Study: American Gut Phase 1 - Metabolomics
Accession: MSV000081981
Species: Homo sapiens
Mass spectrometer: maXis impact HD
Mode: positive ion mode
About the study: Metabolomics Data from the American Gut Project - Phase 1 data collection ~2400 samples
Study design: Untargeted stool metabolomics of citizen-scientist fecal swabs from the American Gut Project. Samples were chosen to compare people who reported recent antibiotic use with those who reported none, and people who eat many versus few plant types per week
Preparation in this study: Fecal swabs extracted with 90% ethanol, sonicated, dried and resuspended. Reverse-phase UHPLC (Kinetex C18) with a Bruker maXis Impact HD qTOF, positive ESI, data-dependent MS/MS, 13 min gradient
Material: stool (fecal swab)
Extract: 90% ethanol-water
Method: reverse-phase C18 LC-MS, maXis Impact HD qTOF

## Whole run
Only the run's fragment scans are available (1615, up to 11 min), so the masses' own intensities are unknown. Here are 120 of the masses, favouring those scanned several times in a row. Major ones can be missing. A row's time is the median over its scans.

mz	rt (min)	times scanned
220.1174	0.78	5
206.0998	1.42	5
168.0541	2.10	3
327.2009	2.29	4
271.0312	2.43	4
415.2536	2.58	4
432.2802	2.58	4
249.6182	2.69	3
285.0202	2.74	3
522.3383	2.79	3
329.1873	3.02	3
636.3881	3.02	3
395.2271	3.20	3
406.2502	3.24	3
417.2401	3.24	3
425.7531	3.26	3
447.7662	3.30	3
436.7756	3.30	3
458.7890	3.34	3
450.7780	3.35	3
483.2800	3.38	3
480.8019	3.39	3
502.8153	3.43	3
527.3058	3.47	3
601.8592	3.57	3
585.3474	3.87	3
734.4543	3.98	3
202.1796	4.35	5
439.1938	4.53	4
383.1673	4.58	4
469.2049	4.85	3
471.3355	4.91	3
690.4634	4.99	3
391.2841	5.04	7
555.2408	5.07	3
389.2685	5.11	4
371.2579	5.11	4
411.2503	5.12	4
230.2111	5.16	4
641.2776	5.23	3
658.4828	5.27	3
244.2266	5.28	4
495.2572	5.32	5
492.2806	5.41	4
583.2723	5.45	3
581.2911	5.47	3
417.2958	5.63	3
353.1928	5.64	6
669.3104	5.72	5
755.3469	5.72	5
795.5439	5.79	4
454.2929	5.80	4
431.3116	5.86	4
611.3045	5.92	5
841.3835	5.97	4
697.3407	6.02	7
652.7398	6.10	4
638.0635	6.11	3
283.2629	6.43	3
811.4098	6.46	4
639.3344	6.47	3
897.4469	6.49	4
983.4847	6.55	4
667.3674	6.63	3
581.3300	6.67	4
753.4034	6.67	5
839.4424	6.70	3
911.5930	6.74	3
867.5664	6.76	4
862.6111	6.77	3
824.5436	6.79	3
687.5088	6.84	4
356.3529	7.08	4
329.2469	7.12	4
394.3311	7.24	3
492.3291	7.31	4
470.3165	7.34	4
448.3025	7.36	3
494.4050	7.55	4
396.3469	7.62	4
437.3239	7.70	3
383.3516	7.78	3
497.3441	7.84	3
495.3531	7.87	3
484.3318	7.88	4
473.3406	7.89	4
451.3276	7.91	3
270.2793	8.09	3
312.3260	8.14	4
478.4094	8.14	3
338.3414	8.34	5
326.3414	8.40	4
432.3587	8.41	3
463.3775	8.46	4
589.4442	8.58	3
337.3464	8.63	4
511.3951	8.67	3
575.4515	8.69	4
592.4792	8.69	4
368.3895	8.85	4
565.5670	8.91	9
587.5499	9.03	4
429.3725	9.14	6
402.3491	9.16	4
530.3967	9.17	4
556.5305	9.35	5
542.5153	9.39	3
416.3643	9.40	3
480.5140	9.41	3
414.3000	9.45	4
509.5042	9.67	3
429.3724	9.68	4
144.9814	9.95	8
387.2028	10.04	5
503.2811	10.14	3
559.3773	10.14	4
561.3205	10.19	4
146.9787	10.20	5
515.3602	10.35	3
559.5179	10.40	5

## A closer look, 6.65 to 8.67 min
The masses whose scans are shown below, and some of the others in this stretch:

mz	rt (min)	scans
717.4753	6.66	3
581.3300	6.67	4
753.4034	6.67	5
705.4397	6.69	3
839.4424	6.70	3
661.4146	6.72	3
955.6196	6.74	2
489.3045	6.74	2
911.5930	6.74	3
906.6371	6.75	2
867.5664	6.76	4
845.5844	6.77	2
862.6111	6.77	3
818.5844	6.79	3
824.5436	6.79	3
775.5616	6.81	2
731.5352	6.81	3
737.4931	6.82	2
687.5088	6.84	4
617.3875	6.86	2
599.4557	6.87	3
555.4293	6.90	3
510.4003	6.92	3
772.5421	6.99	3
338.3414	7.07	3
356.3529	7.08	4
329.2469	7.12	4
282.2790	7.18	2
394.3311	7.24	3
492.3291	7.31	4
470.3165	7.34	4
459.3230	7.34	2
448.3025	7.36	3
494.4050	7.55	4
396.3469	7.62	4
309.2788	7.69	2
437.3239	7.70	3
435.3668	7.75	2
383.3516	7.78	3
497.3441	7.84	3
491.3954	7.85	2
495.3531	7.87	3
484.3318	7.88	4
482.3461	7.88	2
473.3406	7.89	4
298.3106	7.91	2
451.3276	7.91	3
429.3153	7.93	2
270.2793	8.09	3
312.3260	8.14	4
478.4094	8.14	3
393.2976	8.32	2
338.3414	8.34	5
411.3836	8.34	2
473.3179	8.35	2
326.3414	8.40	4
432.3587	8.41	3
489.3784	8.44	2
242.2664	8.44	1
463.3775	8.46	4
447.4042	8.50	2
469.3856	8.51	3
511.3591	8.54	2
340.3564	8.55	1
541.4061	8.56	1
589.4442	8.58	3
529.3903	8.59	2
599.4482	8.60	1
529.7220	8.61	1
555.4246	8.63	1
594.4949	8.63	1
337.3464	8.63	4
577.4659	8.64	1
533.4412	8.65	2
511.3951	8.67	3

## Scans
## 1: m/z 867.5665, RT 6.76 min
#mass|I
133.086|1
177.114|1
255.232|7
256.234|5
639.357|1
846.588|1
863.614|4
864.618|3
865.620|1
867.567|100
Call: Ion formula probably C42H84NaO16+. Another ion of the same compound would help confirm this.

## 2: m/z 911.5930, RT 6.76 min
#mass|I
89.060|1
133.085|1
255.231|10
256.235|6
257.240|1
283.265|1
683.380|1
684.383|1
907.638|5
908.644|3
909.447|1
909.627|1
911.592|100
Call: Likely CCCCCCCCCCCCCC(=O)OCCOCCOCCOCCOCCOCCOCCOCCOCCOCCOCCOCCOCCOCCOCCO or a close isomer (C44H88O17, [M+Na]+).

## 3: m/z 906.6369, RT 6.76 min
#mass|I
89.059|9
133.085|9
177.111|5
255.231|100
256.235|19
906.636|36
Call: Appears at about the same time as scan 2, and the two masses fit one molecule, C44H88O17, as [M+Na]+ there and [M+NH4]+ here. Likely CCCCCCCCCCCCCC(=O)OCCOCCOCCOCCOCCOCCOCCOCCOCCOCCOCCOCCOCCOCCOCCO or a close isomer (C44H88O17, [M+NH4]+). (p = 0.78).
Peak assignments:
  m/z 89.059 C4H9O2+
  m/z 133.085 C6H13O3+
  m/z 177.111 C8H17O4+
  m/z 255.231 C16H31O2+
  m/z 906.636 C44H92NO17+ precursor

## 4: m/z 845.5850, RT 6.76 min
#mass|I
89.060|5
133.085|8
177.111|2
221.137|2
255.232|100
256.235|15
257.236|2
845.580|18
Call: [M+H]+ of C42H84O16; a weak lead is CCCCCCCCCCCCCC(=O)OCCOCCOCCOCCOCCOCCOCCOCCOCCOCCOCCOCCOCCOCCO or something close to it. (p = 0.62).
Peak assignments:
  m/z 89.060 C4H9O2+
  m/z 133.085 C6H13O3+
  m/z 255.232 C16H31O2+
  m/z 845.580 C42H85O16+ precursor

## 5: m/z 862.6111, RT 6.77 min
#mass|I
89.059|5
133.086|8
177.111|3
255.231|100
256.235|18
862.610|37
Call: Comes out with scan 4, and together they fit one molecule, C42H84O16, as [M+H]+ there and [M+NH4]+ here. Likely CCCCCCCCCCCCCC(=O)OCCOCCOCCOCCOCCOCCOCCOCCOCCOCCOCCOCCOCCOCCO or a close isomer (C42H84O16, [M+NH4]+). (p = 0.78).
Peak assignments:
  m/z 89.059 C4H9O2+
  m/z 133.086 C6H13O3+
  m/z 255.231 C16H31O2+
  m/z 862.610 C42H88NO16+ precursor

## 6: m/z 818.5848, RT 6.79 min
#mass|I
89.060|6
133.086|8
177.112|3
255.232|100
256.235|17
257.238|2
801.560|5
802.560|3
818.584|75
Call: Likely CCCCCCCCCCCCCC(=O)OCCOCCOCCOCCOCCOCCOCCOCCOCCOCCOCCOCCOCCO or a close isomer (C40H80O15, [M+NH4]+). (p = 0.78). Class: Fatty Acyls.
Peak assignments:
  m/z 89.060 C4H9O2+
  m/z 133.086 C6H13O3+
  m/z 255.232 C16H31O2+
  m/z 818.584 C40H84NO15+ precursor

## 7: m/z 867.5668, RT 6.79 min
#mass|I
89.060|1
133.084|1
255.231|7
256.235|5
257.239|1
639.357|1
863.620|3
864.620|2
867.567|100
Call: Elutes with scan 5, and the two masses fit one molecule, C42H84O16, as [M+NH4]+ there and [M+Na]+ here. So this ion is probably C42H84NaO16+.

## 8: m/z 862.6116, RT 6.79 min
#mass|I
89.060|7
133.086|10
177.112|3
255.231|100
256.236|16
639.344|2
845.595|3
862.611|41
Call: Appears at about the same time as scan 4, and the two masses fit one molecule, C42H84O16, as [M+H]+ there and [M+NH4]+ here. Likely CCCCCCCCCCCCCC(=O)OCCOCCOCCOCCOCCOCCOCCOCCOCCOCCOCCOCCOCCOCCO or a close isomer (C42H84O16, [M+NH4]+). (p = 0.78). Class: Fatty Acyls.
Peak assignments:
  m/z 89.060 C4H9O2+
  m/z 133.086 C6H13O3+
  m/z 255.231 C16H31O2+
  m/z 862.611 C42H88NO16+ precursor

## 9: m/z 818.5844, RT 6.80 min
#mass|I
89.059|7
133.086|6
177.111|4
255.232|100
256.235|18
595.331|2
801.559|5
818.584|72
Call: Likely CCCCCCCCCCCCCC(=O)OCCOCCOCCOCCOCCOCCOCCOCCOCCOCCOCCOCCOCCO or a close isomer (C40H80O15, [M+NH4]+). (p = 0.78). Class: Fatty Acyls.
Peak assignments:
  m/z 89.059 C4H9O2+
  m/z 133.086 C6H13O3+
  m/z 255.232 C16H31O2+
  m/z 818.584 C40H84NO15+ precursor

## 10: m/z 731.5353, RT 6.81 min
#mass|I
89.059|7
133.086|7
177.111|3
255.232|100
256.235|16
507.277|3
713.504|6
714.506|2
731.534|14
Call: Small ions: 133.086 C6H13O3+, 89.059 C4H9O2+.

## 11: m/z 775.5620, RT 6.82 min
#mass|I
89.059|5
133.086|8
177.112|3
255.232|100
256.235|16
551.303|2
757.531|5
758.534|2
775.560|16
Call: Ion formula probably C39H81O14+. What was isolated is the M+2 isotope of that ion. (p = 0.62)

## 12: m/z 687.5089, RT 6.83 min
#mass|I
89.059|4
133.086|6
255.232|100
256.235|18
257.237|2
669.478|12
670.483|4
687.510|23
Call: Ion formula probably C35H73O12+. What was isolated is the M+2 isotope of that ion. (p = 0.64)

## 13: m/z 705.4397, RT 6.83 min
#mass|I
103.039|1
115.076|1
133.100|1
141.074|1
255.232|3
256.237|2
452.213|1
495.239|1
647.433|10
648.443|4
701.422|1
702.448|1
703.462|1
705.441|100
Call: C34H66NaO13+; most likely C34H66O13 as [M+Na]+. No structure assigned. A better scan would help confirm this. (p = 0.87).
Peak assignments:
  m/z 103.039 C4H7O3+
  m/z 115.076 C6H11O2+
  m/z 133.100 C10H13+
  m/z 255.232 C16H31O2+
  m/z 705.441 C34H66NaO13+ precursor
Possible structures for C34H66O13 [M+Na]+ (probability):
  17% CCCCCCCCCCCCCC(=O)OCCOCCOCCOCCOCCOCCOCCOCCOCCOCC(=O)O (in silico)
  83% not listed

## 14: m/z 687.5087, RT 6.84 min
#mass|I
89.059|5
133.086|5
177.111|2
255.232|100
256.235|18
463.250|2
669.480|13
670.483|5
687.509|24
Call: Ion formula probably C35H73O12+. What was isolated is the M+2 isotope of that ion. (p = 0.72)

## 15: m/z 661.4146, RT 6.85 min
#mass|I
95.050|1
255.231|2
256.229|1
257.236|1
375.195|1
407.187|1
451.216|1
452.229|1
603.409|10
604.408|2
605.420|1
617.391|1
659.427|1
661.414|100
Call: C32H62NaO12+; most likely C32H62O12 as [M+Na]+. No structure assigned. A better scan would help confirm this. (p = 0.87).
Peak assignments:
  m/z 255.231 C16H31O2+
  m/z 407.187 C16H32NaO10+
  m/z 451.216 C20H35O11+
  m/z 603.409 C32H59O10+
  m/z 661.414 C32H62NaO12+ precursor
Possible structures for C32H62O12 [M+Na]+ (probability):
  17% CCCCCCCCCCCCCC(=O)OCCOCCOCCOCCOCCOCCOCCOCCOCC(=O)O (in silico)
  83% not listed

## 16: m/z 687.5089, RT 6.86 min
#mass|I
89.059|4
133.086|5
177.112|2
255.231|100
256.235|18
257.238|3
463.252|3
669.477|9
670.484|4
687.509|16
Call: C35H73O12+; most likely C35H72O12 as [M+H]+. No structure assigned. (p = 0.72) Class: Organooxygen compounds. What was isolated is the M+2 isotope of that ion.

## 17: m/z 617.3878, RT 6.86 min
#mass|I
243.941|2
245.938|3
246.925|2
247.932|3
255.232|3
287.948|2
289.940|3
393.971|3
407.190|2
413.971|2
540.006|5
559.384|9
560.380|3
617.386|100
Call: Ion formula probably C30H58NaO11+. A better scan would help confirm this.

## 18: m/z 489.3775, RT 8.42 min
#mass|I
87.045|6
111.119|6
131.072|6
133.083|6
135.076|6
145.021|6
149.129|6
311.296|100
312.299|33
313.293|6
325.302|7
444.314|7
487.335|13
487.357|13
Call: Ion formula probably C27H53O7+.

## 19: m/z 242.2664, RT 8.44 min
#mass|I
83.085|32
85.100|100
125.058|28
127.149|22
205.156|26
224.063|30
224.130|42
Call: Not annotated.

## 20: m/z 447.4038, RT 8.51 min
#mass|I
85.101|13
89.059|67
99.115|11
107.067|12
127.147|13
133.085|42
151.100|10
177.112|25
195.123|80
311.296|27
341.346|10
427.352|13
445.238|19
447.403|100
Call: Ion formula probably C26H55O5+. A better scan would help confirm this.

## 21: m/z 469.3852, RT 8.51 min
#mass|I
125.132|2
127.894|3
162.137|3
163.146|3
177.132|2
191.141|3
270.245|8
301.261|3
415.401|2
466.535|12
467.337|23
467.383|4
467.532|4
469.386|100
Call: Ion formula probably C26H54NaO5+. Another ion of the same compound would help confirm this.

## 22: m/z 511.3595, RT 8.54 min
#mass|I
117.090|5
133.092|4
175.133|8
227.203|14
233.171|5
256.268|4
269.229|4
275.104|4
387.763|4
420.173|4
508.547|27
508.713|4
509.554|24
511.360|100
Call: Ion formula probably C27H52NaO7+. Another ion of the same compound would help confirm this.

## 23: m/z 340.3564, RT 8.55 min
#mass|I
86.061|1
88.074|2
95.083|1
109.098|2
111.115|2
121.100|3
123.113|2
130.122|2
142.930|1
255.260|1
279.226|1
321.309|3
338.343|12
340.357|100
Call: Ion formula probably C22H46NO+. A better scan would help confirm this.

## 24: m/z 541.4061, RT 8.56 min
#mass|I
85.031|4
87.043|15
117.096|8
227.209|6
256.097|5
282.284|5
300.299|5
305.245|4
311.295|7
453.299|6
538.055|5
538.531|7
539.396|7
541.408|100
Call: Small ions: 87.043 C4H7O2+.

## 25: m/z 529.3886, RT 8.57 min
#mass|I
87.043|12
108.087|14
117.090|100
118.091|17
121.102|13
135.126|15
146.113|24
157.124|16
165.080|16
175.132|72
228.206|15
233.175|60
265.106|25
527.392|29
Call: Ion formula probably C33H53O5+. (p = 0.79).
Peak assignments:
  m/z 87.043 C4H7O2+
  m/z 117.090 C6H13O2+
  m/z 175.132 C9H19O3+
  m/z 233.175 C12H25O4+
  m/z 265.106 C14H17O5+

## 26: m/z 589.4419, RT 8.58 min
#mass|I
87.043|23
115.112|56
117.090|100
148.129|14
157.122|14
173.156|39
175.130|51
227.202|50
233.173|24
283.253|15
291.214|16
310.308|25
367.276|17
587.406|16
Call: Ion formula probably C36H61O6+. A better scan would help confirm this.

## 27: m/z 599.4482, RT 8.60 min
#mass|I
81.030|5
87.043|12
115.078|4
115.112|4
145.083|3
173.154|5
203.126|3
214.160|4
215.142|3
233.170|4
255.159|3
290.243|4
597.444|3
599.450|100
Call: Ion formula probably C32H64NaO8+. Another ion of the same compound would help confirm this.

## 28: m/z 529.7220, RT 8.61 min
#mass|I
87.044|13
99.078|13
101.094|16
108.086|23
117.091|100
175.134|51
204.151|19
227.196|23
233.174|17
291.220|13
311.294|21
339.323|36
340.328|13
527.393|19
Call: Small ions: 117.091 C6H13O2+, 87.044 C4H7O2+.

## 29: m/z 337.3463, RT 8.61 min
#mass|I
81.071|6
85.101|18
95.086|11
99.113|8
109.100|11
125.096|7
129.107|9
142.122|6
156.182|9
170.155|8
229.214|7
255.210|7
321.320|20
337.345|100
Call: Ion formula probably C23H45O+. A better scan would help confirm this.

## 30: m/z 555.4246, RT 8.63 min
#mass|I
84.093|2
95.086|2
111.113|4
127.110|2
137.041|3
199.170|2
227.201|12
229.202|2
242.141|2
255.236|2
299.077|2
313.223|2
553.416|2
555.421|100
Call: Ion formula probably C30H60NaO7+. A better scan would help confirm this.

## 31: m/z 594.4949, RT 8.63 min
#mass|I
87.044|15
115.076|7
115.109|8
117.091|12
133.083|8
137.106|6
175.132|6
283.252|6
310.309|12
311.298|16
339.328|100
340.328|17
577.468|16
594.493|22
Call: Ion formula probably C32H68NO8+. Another ion of the same compound would help confirm this. Some main peaks are unassigned, so the spectrum may be mixed.

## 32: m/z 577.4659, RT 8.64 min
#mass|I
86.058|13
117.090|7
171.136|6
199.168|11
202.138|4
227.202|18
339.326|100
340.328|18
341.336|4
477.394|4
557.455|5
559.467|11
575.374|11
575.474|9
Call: Ion formula probably C32H65O8+. A better scan would help confirm this. (p = 0.79).
Peak assignments:
  m/z 117.090 C6H13O2+
  m/z 171.136 C10H19O2+
  m/z 199.168 C12H23O2+
  m/z 339.326 C22H43O2+
  m/z 477.394 C30H53O4+

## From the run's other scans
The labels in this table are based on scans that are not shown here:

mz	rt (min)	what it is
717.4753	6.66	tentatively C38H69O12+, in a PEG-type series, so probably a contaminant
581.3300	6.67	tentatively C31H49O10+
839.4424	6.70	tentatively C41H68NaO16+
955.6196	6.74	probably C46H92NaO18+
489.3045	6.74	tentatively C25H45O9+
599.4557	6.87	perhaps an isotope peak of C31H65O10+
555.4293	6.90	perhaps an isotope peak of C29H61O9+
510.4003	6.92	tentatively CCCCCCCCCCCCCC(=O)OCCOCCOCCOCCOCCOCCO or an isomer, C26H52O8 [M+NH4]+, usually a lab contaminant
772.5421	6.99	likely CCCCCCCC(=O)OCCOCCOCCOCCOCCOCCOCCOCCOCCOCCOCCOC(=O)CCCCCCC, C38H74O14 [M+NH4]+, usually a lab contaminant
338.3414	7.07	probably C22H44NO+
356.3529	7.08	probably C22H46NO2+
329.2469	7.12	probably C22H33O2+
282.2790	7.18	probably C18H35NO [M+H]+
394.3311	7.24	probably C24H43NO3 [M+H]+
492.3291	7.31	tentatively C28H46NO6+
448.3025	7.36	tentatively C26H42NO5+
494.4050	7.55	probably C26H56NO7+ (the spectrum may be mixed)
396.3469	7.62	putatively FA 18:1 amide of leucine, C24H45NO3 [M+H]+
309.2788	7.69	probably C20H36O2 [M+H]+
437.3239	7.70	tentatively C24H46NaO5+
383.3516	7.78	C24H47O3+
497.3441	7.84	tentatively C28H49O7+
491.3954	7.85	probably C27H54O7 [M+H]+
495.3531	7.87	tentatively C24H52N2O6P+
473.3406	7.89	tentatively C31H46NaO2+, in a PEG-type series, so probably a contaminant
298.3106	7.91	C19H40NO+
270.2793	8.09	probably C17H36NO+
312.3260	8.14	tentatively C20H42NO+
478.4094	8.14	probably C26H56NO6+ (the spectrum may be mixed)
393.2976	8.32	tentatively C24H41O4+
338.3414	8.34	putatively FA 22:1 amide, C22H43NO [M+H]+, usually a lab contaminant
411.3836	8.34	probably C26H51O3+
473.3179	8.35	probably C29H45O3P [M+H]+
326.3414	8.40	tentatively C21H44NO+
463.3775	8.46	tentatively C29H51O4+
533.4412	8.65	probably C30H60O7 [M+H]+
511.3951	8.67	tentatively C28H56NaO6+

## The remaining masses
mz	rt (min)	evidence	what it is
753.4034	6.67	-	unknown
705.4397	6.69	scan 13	probably C34H66O13 [M+Na]+, in a PEG-type series, so probably a contaminant
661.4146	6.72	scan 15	probably C32H62O12 [M+Na]+, in a PEG-type series, so probably a contaminant
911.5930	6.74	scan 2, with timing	probably [M+Na]+ of the molecule that gives 906.6371 (C44H88O17), usually a lab contaminant
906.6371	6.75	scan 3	likely CCCCCCCCCCCCCC(=O)OCCOCCOCCOCCOCCOCCOCCOCCOCCOCCOCCOCCOCCOCCOCCO or an isomer, C44H88O17 [M+NH4]+, usually a lab contaminant
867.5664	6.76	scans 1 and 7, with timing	probably [M+Na]+ of the molecule that gives 862.6111 (C42H84O16), usually a lab contaminant
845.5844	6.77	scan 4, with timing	probably [M+H]+ of the molecule that gives 862.6111 (C42H84O16), usually a lab contaminant
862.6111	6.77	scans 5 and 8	likely CCCCCCCCCCCCCC(=O)OCCOCCOCCOCCOCCOCCOCCOCCOCCOCCOCCOCCOCCOCCO or an isomer, C42H84O16 [M+NH4]+, usually a lab contaminant
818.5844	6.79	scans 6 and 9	likely CCCCCCCCCCCCCC(=O)OCCOCCOCCOCCOCCOCCOCCOCCOCCOCCOCCOCCOCCO or an isomer, C40H80O15 [M+NH4]+, usually a lab contaminant
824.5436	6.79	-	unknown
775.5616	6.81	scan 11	perhaps an isotope peak of C39H81O14+
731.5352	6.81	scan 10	unknown
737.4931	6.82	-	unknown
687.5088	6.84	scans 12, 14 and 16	perhaps an isotope peak of C35H73O12+
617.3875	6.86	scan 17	tentatively C30H58NaO11+, in a PEG-type series, so probably a contaminant
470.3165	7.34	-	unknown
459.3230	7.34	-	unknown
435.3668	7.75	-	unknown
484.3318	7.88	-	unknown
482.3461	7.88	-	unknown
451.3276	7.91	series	likely an ethoxylated polymer, one of a series with steps of C2H4O
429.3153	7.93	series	likely an ethoxylated polymer, one of a series with steps of C2H4O
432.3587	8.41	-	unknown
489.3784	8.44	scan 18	tentatively C27H53O7+
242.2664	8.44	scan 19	unknown
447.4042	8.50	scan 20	tentatively C26H55O5+
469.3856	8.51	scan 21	tentatively C26H54NaO5+
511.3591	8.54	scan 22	tentatively C27H52NaO7+
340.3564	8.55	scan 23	tentatively C22H46NO+
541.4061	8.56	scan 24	unknown
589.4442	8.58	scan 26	tentatively C36H61O6+
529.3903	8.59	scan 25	tentatively C33H53O5+
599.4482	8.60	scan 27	tentatively C32H64NaO8+
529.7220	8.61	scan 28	unknown
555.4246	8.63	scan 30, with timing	probably [M+Na]+ of the molecule that gives 533.4412 (C30H60O7)
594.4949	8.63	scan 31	tentatively C32H68NO8+ (the spectrum may be mixed)
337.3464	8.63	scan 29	tentatively C23H45O+
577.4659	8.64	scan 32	tentatively C32H65O8+

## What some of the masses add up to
- At 6.75 min, 2 masses probably come from one molecule, likely CCCCCCCCCCCCCC(=O)OCCOCCOCCOCCOCCOCCOCCOCCOCCOCCOCCOCCOCCOCCOCCO or an isomer (C44H88O17), usually a lab contaminant: 906.6371 [M+NH4]+ and 911.5930 [M+Na]+.
- At 6.77 min, 3 masses probably come from one molecule, likely CCCCCCCCCCCCCC(=O)OCCOCCOCCOCCOCCOCCOCCOCCOCCOCCOCCOCCOCCOCCO or an isomer (C42H84O16), usually a lab contaminant: 862.6111 [M+NH4]+, 845.5844 [M+H]+ and 867.5664 [M+Na]+.
- At 8.65 min, 2 masses probably come from one molecule, C30H60O7: 533.4412 [M+H]+ and 555.4246 [M+Na]+.